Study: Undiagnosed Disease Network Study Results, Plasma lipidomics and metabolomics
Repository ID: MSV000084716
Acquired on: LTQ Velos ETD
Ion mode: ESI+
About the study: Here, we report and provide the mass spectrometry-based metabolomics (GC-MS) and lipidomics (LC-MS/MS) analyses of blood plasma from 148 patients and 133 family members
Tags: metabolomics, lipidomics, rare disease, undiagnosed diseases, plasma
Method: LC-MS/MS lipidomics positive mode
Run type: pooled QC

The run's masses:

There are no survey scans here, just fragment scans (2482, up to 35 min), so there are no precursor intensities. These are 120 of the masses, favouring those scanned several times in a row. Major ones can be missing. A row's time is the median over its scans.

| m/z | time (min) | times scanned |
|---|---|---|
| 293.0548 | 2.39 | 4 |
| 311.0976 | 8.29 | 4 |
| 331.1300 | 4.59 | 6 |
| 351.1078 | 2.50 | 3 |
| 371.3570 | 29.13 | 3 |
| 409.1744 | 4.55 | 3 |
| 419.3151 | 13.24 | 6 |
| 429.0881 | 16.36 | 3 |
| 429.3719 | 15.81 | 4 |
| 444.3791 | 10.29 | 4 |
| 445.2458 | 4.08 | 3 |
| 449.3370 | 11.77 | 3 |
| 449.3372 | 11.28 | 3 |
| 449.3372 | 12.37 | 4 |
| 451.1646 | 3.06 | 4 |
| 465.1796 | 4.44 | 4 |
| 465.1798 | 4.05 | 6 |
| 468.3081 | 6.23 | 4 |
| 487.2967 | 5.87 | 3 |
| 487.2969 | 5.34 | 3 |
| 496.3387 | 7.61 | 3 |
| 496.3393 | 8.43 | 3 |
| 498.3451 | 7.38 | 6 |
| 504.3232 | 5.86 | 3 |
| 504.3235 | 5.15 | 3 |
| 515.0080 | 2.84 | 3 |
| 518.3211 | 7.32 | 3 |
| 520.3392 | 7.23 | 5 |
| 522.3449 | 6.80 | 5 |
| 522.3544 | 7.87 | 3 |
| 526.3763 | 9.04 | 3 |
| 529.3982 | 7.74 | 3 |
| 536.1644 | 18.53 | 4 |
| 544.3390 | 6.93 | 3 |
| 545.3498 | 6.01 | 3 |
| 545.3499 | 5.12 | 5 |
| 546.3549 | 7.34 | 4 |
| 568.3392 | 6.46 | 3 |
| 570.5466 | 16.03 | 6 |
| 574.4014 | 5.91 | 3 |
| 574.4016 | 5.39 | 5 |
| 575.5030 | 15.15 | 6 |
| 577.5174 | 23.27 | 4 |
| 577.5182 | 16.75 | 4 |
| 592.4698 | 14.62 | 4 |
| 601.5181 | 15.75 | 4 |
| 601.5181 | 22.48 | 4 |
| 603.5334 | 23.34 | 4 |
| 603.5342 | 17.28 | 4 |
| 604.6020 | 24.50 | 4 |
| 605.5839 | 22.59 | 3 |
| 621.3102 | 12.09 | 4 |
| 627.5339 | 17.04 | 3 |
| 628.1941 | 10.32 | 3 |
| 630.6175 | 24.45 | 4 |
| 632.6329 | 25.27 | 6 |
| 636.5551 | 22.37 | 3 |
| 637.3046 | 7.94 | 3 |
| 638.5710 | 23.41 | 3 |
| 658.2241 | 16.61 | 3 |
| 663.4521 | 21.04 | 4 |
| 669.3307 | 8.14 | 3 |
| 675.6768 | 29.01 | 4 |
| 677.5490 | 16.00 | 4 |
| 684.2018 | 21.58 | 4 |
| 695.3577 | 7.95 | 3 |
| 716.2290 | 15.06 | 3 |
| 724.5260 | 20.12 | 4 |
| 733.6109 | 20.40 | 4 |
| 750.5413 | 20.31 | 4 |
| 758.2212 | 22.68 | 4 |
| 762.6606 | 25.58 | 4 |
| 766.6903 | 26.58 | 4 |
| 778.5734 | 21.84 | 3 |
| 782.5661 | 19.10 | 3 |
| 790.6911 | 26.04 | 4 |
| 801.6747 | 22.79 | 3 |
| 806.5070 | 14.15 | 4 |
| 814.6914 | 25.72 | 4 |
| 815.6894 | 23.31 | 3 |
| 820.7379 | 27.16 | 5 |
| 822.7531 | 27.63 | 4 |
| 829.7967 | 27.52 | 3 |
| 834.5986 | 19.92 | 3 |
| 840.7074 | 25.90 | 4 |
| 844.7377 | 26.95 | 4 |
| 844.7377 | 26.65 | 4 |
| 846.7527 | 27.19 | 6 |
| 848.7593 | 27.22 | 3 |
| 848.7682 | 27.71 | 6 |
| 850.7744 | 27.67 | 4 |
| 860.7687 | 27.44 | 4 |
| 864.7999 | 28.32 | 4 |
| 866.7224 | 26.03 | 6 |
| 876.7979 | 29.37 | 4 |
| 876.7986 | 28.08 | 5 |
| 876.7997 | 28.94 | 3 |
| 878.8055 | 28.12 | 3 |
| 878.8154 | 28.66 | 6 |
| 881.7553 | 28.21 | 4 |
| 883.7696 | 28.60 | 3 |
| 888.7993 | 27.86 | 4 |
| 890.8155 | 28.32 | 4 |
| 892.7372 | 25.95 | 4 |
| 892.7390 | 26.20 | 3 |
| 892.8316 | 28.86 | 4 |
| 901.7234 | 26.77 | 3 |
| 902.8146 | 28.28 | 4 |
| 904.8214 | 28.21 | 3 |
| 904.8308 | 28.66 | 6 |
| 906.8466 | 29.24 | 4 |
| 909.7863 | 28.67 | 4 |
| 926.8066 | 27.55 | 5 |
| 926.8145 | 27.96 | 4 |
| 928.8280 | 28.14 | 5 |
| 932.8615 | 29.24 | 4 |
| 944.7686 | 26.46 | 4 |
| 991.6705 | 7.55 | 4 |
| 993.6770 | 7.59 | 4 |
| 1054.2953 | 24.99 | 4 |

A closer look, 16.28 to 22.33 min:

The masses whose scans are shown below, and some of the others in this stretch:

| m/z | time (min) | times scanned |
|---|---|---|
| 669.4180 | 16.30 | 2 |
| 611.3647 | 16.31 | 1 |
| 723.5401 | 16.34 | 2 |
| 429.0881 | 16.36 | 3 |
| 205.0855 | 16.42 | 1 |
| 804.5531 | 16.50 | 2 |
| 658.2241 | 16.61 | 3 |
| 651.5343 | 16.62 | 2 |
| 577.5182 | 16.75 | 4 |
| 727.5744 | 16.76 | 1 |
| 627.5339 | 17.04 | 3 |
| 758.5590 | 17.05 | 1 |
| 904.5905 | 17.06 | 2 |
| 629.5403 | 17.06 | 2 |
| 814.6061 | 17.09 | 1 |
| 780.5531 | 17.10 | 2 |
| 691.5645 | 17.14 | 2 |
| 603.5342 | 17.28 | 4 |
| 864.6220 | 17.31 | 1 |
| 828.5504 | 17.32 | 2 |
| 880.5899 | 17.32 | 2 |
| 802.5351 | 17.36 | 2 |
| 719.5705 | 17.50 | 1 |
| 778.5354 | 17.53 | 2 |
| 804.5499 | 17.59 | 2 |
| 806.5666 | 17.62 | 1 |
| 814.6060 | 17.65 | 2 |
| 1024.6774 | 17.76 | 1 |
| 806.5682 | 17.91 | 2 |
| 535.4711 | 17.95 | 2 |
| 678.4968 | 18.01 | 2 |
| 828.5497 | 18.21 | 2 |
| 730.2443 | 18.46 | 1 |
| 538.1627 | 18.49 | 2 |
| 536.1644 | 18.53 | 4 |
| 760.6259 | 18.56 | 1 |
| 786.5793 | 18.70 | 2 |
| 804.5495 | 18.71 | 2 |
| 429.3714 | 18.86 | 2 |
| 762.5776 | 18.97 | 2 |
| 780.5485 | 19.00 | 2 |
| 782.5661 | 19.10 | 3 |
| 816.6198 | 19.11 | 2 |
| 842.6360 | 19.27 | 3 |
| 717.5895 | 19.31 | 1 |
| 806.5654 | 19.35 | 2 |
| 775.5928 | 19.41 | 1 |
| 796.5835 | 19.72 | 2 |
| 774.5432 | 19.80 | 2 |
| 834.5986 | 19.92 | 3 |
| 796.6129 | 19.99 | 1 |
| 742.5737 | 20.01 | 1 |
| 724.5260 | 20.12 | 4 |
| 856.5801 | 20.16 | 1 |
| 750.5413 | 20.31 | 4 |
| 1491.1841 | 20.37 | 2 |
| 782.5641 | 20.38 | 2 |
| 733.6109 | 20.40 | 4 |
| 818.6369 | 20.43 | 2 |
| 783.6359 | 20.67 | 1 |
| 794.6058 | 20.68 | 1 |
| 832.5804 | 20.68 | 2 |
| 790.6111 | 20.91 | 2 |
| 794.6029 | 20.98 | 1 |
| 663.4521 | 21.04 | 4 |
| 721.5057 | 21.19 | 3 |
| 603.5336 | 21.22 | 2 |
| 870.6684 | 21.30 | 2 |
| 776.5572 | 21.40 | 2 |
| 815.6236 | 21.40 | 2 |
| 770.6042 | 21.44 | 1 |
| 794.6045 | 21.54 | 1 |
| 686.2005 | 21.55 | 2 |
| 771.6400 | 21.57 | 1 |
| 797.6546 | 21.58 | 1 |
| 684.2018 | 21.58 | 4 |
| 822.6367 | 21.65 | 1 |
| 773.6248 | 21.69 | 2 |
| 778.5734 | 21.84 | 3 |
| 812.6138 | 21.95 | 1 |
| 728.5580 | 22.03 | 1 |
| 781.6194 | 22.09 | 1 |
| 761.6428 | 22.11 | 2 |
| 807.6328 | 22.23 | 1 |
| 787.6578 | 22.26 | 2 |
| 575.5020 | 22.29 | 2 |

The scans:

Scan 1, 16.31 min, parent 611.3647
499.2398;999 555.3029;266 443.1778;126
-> Ion formula probably C40H52O3P+. Class: Benzene and substituted derivatives.
Candidates for C40H51O3P [M+H]+, with the chance of each:
CC(C)(C)c1ccc(OP(Oc2ccc(-c3ccccc3)cc2)Oc2ccc(C(C)(C)C)cc2C(C)(C)C)c(C(C)(C)C)c1 (in silico), p=0.10
other, p=0.90
Annotated peaks:
m/z 555.3029 C36H44O3P+
m/z 499.2398 C32H36O3P+
m/z 443.1778 C28H28O3P+

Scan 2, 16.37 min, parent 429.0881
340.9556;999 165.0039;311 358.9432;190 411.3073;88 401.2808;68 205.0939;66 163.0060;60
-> Likely siloxane background ion. A better scan would help confirm this.

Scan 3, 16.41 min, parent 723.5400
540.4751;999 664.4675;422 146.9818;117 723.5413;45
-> Tentatively the lipid SM 34:2;O2 (C39H77N2O6P, [M+Na]+).
Annotated peaks:
m/z 723.5413 C39H77N2NaO6P+ (precursor)
m/z 664.4675 C36H68NNaO6P+
m/z 540.4751 C34H63NNaO2+
m/z 146.9818 C2H5NaO4P+

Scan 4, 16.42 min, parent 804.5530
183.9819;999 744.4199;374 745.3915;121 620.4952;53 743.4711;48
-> Ion formula probably C46H79NO8P+. A better scan would help confirm this. Much of the strong signal is not assigned to this ion.

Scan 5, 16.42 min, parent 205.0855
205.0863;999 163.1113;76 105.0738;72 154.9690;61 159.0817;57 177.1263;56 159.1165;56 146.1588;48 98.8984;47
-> Ion formula probably C12H13O3+. A better scan would help confirm this.

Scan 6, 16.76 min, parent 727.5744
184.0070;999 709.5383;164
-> Candidate ion formulas, none certain: C41H80N2O6P+, score 0.38.

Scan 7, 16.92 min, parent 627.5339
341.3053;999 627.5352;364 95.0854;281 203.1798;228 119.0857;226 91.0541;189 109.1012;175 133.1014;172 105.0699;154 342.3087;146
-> Ion formula probably C41H71O4+.
Annotated peaks:
m/z 627.5352 C41H71O4+ (precursor)
m/z 341.3053 C21H41O3+
m/z 203.1798 C15H23+
m/z 133.1014 C10H13+
m/z 119.0857 C9H11+
m/z 109.1012 C8H13+
m/z 105.0699 C8H9+
m/z 95.0854 C7H11+
m/z 91.0541 C7H7+

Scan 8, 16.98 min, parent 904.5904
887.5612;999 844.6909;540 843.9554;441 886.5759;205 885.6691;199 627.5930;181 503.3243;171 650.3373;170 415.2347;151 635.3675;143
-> Ion formula probably C47H87NO13P+. A better scan would help confirm this.

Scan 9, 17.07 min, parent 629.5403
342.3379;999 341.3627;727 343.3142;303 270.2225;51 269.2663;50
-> Ion formula probably C41H71O4+. What was isolated is the M+2 isotope of that ion.

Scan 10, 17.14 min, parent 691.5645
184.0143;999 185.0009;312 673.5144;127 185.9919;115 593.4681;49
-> Likely inorganic or metal-containing ion. A better scan would help confirm this.

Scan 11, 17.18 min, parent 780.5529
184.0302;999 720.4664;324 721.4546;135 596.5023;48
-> Ion C44H79NO8P+, likely [M+H]+ of C44H78NO8P; structure open.

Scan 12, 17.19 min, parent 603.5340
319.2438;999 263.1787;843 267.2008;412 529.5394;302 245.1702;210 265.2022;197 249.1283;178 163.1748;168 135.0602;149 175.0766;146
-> Ion formula probably C39H71O4+. A better scan would help confirm this.

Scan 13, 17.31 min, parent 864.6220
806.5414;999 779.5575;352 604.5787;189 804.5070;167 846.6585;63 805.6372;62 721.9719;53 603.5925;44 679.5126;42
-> Ion formula probably C46H90NO11S+. A better scan would help confirm this.
Annotated peaks:
m/z 806.5414 C42H80NO11S+
m/z 805.6372 C45H89O11+

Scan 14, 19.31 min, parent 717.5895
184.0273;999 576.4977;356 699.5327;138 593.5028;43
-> Ion formula probably C40H82N2O6P+.

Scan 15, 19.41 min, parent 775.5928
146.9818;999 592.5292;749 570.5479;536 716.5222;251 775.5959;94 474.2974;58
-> Ion formula probably C42H84N2O8P+. A better scan would help confirm this.
Annotated peaks:
m/z 775.5959 C42H84N2O8P+ (precursor)
m/z 716.5222 C39H75NO8P+
m/z 592.5292 C37H70NO4+
m/z 474.2974 C24H45NO6P+

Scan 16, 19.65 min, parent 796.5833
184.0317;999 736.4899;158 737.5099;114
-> Ion formula probably C45H83NO8P+.
Annotated peaks:
m/z 737.5099 C42H74O8P+

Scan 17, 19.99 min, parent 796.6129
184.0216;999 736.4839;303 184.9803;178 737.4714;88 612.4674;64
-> Ion formula probably C46H85NO7P+. What was isolated is the M+2 isotope of that ion.

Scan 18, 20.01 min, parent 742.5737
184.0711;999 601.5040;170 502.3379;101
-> Ion formula probably C42H81NO7P+. Another ion of the same compound would help confirm this.

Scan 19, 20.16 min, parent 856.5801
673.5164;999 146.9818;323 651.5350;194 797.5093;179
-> Tentatively the lipid PC 40:6 (C48H84NO8P, [M+Na]+).
Annotated peaks:
m/z 797.5093 C45H75NaO8P+
m/z 651.5350 C43H71O4+
m/z 146.9818 C2H5NaO4P+

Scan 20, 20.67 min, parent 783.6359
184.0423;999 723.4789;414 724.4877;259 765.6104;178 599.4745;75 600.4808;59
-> The ion is C45H88N2O6P+. A better scan would help confirm this.

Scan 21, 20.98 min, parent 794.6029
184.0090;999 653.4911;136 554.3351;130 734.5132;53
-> Ion formula probably C46H85NO7P+. A better scan would help confirm this.

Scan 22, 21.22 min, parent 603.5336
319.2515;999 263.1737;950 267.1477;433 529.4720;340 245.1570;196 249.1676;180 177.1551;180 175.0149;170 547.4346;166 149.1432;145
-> Ion formula probably C39H71O4+. A better scan would help confirm this. Much of the strong signal is not assigned to this ion.

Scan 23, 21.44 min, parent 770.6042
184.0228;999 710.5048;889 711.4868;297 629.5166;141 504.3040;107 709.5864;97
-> Ion formula probably C44H85NO7P+. A better scan would help confirm this.

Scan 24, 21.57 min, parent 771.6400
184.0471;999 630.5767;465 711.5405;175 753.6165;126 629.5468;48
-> Ion formula probably C44H88N2O6P+. A better scan would help confirm this.

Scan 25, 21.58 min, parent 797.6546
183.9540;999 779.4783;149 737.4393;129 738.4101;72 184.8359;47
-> Ion formula probably C46H90N2O6P+. A better scan would help confirm this.

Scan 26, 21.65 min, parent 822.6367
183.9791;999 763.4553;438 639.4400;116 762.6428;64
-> Tentatively the lipid PC 40:3 (C48H90NO8P, [M+H-H2O]+).
Annotated peaks:
m/z 639.4400 C36H64O7P+

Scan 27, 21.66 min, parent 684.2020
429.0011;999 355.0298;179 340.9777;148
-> Likely siloxane background ion. A better scan would help confirm this.

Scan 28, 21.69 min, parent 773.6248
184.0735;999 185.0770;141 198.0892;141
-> Likely the lipid PC O-36:2 (C44H86NO7P, [M+H]+). What was isolated is the M+1 isotope of that ion.

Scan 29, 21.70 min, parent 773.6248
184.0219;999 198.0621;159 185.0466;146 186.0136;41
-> Tentatively the lipid HexCer 37:2;O3 (C43H81NO9, [M+NH4]+). A better scan would help confirm this.
Annotated peaks:
m/z 185.0466 C11H7NO2+•

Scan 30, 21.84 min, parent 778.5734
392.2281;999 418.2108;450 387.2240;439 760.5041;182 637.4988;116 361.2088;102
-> The ion is C45H81NO7P+. A better scan would help confirm this.

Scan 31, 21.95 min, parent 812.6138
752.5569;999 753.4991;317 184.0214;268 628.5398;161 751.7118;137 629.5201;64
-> Tentatively the lipid PC 38:3 (C46H86NO8P, [M+H]+). A better scan would help confirm this.
Annotated peaks:
m/z 752.5569 C43H79NO7P+
m/z 628.5398 C41H72O4+•

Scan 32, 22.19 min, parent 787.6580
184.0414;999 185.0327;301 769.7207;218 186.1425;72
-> Ion formula probably C45H90N2O6P+. What was isolated is the M+2 isotope of that ion.

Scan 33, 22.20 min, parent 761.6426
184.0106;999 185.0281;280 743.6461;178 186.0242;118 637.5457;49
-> Ion formula probably C43H88N2O6P+. What was isolated is the M+2 isotope of that ion.

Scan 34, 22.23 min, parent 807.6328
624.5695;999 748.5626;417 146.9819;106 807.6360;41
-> Tentatively the lipid SM 40:2;O2 (C45H89N2O6P, [M+Na]+).
Annotated peaks:
m/z 807.6360 C45H89N2NaO6P+ (precursor)
m/z 748.5626 C42H80NNaO6P+
m/z 146.9819 C2H5NaO4P+

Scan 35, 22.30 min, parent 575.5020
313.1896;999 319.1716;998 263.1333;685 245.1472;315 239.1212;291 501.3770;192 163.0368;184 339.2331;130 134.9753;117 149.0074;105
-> The ion is C37H67O4+. A better scan would help confirm this. Much of the strong signal is not assigned to this ion.

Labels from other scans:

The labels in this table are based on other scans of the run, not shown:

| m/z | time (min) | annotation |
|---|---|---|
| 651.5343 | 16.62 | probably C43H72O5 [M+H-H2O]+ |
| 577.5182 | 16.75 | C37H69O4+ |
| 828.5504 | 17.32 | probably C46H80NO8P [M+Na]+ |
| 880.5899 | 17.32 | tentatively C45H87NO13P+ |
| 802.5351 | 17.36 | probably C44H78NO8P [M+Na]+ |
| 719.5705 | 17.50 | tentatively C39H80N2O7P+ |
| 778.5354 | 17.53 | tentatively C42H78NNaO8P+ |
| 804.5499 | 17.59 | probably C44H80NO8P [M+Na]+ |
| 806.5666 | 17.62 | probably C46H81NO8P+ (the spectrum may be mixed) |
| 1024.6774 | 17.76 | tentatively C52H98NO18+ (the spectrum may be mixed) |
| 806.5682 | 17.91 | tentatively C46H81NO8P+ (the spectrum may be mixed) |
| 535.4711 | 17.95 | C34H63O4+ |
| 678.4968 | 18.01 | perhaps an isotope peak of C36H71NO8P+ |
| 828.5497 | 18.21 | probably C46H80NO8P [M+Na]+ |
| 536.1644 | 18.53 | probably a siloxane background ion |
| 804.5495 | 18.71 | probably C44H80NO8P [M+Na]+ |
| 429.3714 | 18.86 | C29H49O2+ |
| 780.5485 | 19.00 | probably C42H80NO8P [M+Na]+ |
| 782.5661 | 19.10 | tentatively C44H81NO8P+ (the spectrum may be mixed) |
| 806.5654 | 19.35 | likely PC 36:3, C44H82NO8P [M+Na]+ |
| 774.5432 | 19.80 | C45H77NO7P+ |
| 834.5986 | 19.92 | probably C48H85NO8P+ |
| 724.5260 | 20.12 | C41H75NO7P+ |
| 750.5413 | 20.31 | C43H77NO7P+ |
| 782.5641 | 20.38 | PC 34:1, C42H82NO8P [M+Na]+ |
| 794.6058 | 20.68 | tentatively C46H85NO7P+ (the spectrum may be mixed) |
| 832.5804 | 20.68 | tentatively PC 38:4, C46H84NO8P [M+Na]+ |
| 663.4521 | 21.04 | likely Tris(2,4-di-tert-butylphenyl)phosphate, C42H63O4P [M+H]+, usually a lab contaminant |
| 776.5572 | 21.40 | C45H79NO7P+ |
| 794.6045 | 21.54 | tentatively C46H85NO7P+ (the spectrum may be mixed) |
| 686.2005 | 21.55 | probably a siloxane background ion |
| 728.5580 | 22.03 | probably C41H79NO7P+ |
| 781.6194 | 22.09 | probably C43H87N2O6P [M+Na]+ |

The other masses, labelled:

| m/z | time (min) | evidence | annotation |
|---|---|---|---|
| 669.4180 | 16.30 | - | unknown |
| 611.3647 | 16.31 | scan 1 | tentatively C40H52O3P+ |
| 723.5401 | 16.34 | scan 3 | tentatively SM 34:2;O2, C39H77N2O6P [M+Na]+ |
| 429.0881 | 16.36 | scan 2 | probably a siloxane background ion |
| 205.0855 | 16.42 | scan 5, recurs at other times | tentatively C12H13O3+ (perhaps background, or a peak's tail) |
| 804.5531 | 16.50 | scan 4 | tentatively C46H79NO8P+ (the spectrum may be mixed) |
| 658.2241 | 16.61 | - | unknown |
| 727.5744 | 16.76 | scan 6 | unknown |
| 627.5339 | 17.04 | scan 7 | tentatively C41H71O4+ |
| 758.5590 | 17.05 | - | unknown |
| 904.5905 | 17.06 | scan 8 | tentatively C47H87NO13P+ |
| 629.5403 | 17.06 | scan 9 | perhaps an isotope peak of C41H71O4+ |
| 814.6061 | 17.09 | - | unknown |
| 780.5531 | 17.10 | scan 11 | probably C44H78NO8P [M+H]+ |
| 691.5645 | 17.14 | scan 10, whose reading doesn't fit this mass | unknown |
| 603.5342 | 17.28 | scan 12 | tentatively C39H71O4+ |
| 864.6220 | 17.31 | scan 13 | tentatively C46H90NO11S+ |
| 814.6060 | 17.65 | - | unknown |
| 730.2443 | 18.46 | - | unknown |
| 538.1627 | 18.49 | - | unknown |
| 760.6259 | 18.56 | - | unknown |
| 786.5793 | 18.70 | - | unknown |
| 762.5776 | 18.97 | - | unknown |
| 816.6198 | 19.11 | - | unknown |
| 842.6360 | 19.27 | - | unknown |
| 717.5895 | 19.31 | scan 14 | tentatively C40H82N2O6P+ |
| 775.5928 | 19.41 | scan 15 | tentatively C42H84N2O8P+ |
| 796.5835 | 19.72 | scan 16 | tentatively C45H83NO8P+ |
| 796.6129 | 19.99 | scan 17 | perhaps an isotope peak of C46H85NO7P+ |
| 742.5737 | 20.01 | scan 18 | tentatively C42H81NO7P+ |
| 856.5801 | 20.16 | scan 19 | tentatively PC 40:6, C48H84NO8P [M+Na]+ |
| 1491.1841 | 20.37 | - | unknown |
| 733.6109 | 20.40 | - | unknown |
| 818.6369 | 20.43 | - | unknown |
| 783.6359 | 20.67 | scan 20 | probably C45H88N2O6P+ |
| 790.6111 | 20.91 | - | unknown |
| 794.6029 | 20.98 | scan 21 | tentatively C46H85NO7P+ |
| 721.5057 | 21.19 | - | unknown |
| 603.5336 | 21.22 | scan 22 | tentatively C39H71O4+ (the spectrum may be mixed) |
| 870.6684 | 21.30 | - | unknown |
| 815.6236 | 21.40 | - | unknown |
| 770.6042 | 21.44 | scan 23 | tentatively C44H85NO7P+ |
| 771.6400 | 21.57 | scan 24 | tentatively C44H88N2O6P+ |
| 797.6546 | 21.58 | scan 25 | tentatively C46H90N2O6P+ |
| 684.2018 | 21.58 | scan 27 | probably a siloxane background ion |
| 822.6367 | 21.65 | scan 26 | tentatively PC 40:3, C48H90NO8P [M+H-H2O]+ |
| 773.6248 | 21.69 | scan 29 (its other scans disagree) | tentatively HexCer 37:2;O3, C43H81NO9 [M+NH4]+ |
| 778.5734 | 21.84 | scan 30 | probably C45H81NO7P+ |
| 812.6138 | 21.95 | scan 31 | tentatively PC 38:3, C46H86NO8P [M+H]+ |
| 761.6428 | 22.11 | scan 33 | perhaps an isotope peak of C43H88N2O6P+ |
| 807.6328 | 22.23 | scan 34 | tentatively SM 40:2;O2, C45H89N2O6P [M+Na]+ |
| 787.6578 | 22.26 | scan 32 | perhaps an isotope peak of C45H90N2O6P+ |
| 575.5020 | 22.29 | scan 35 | probably C37H67O4+ (the spectrum may be mixed) |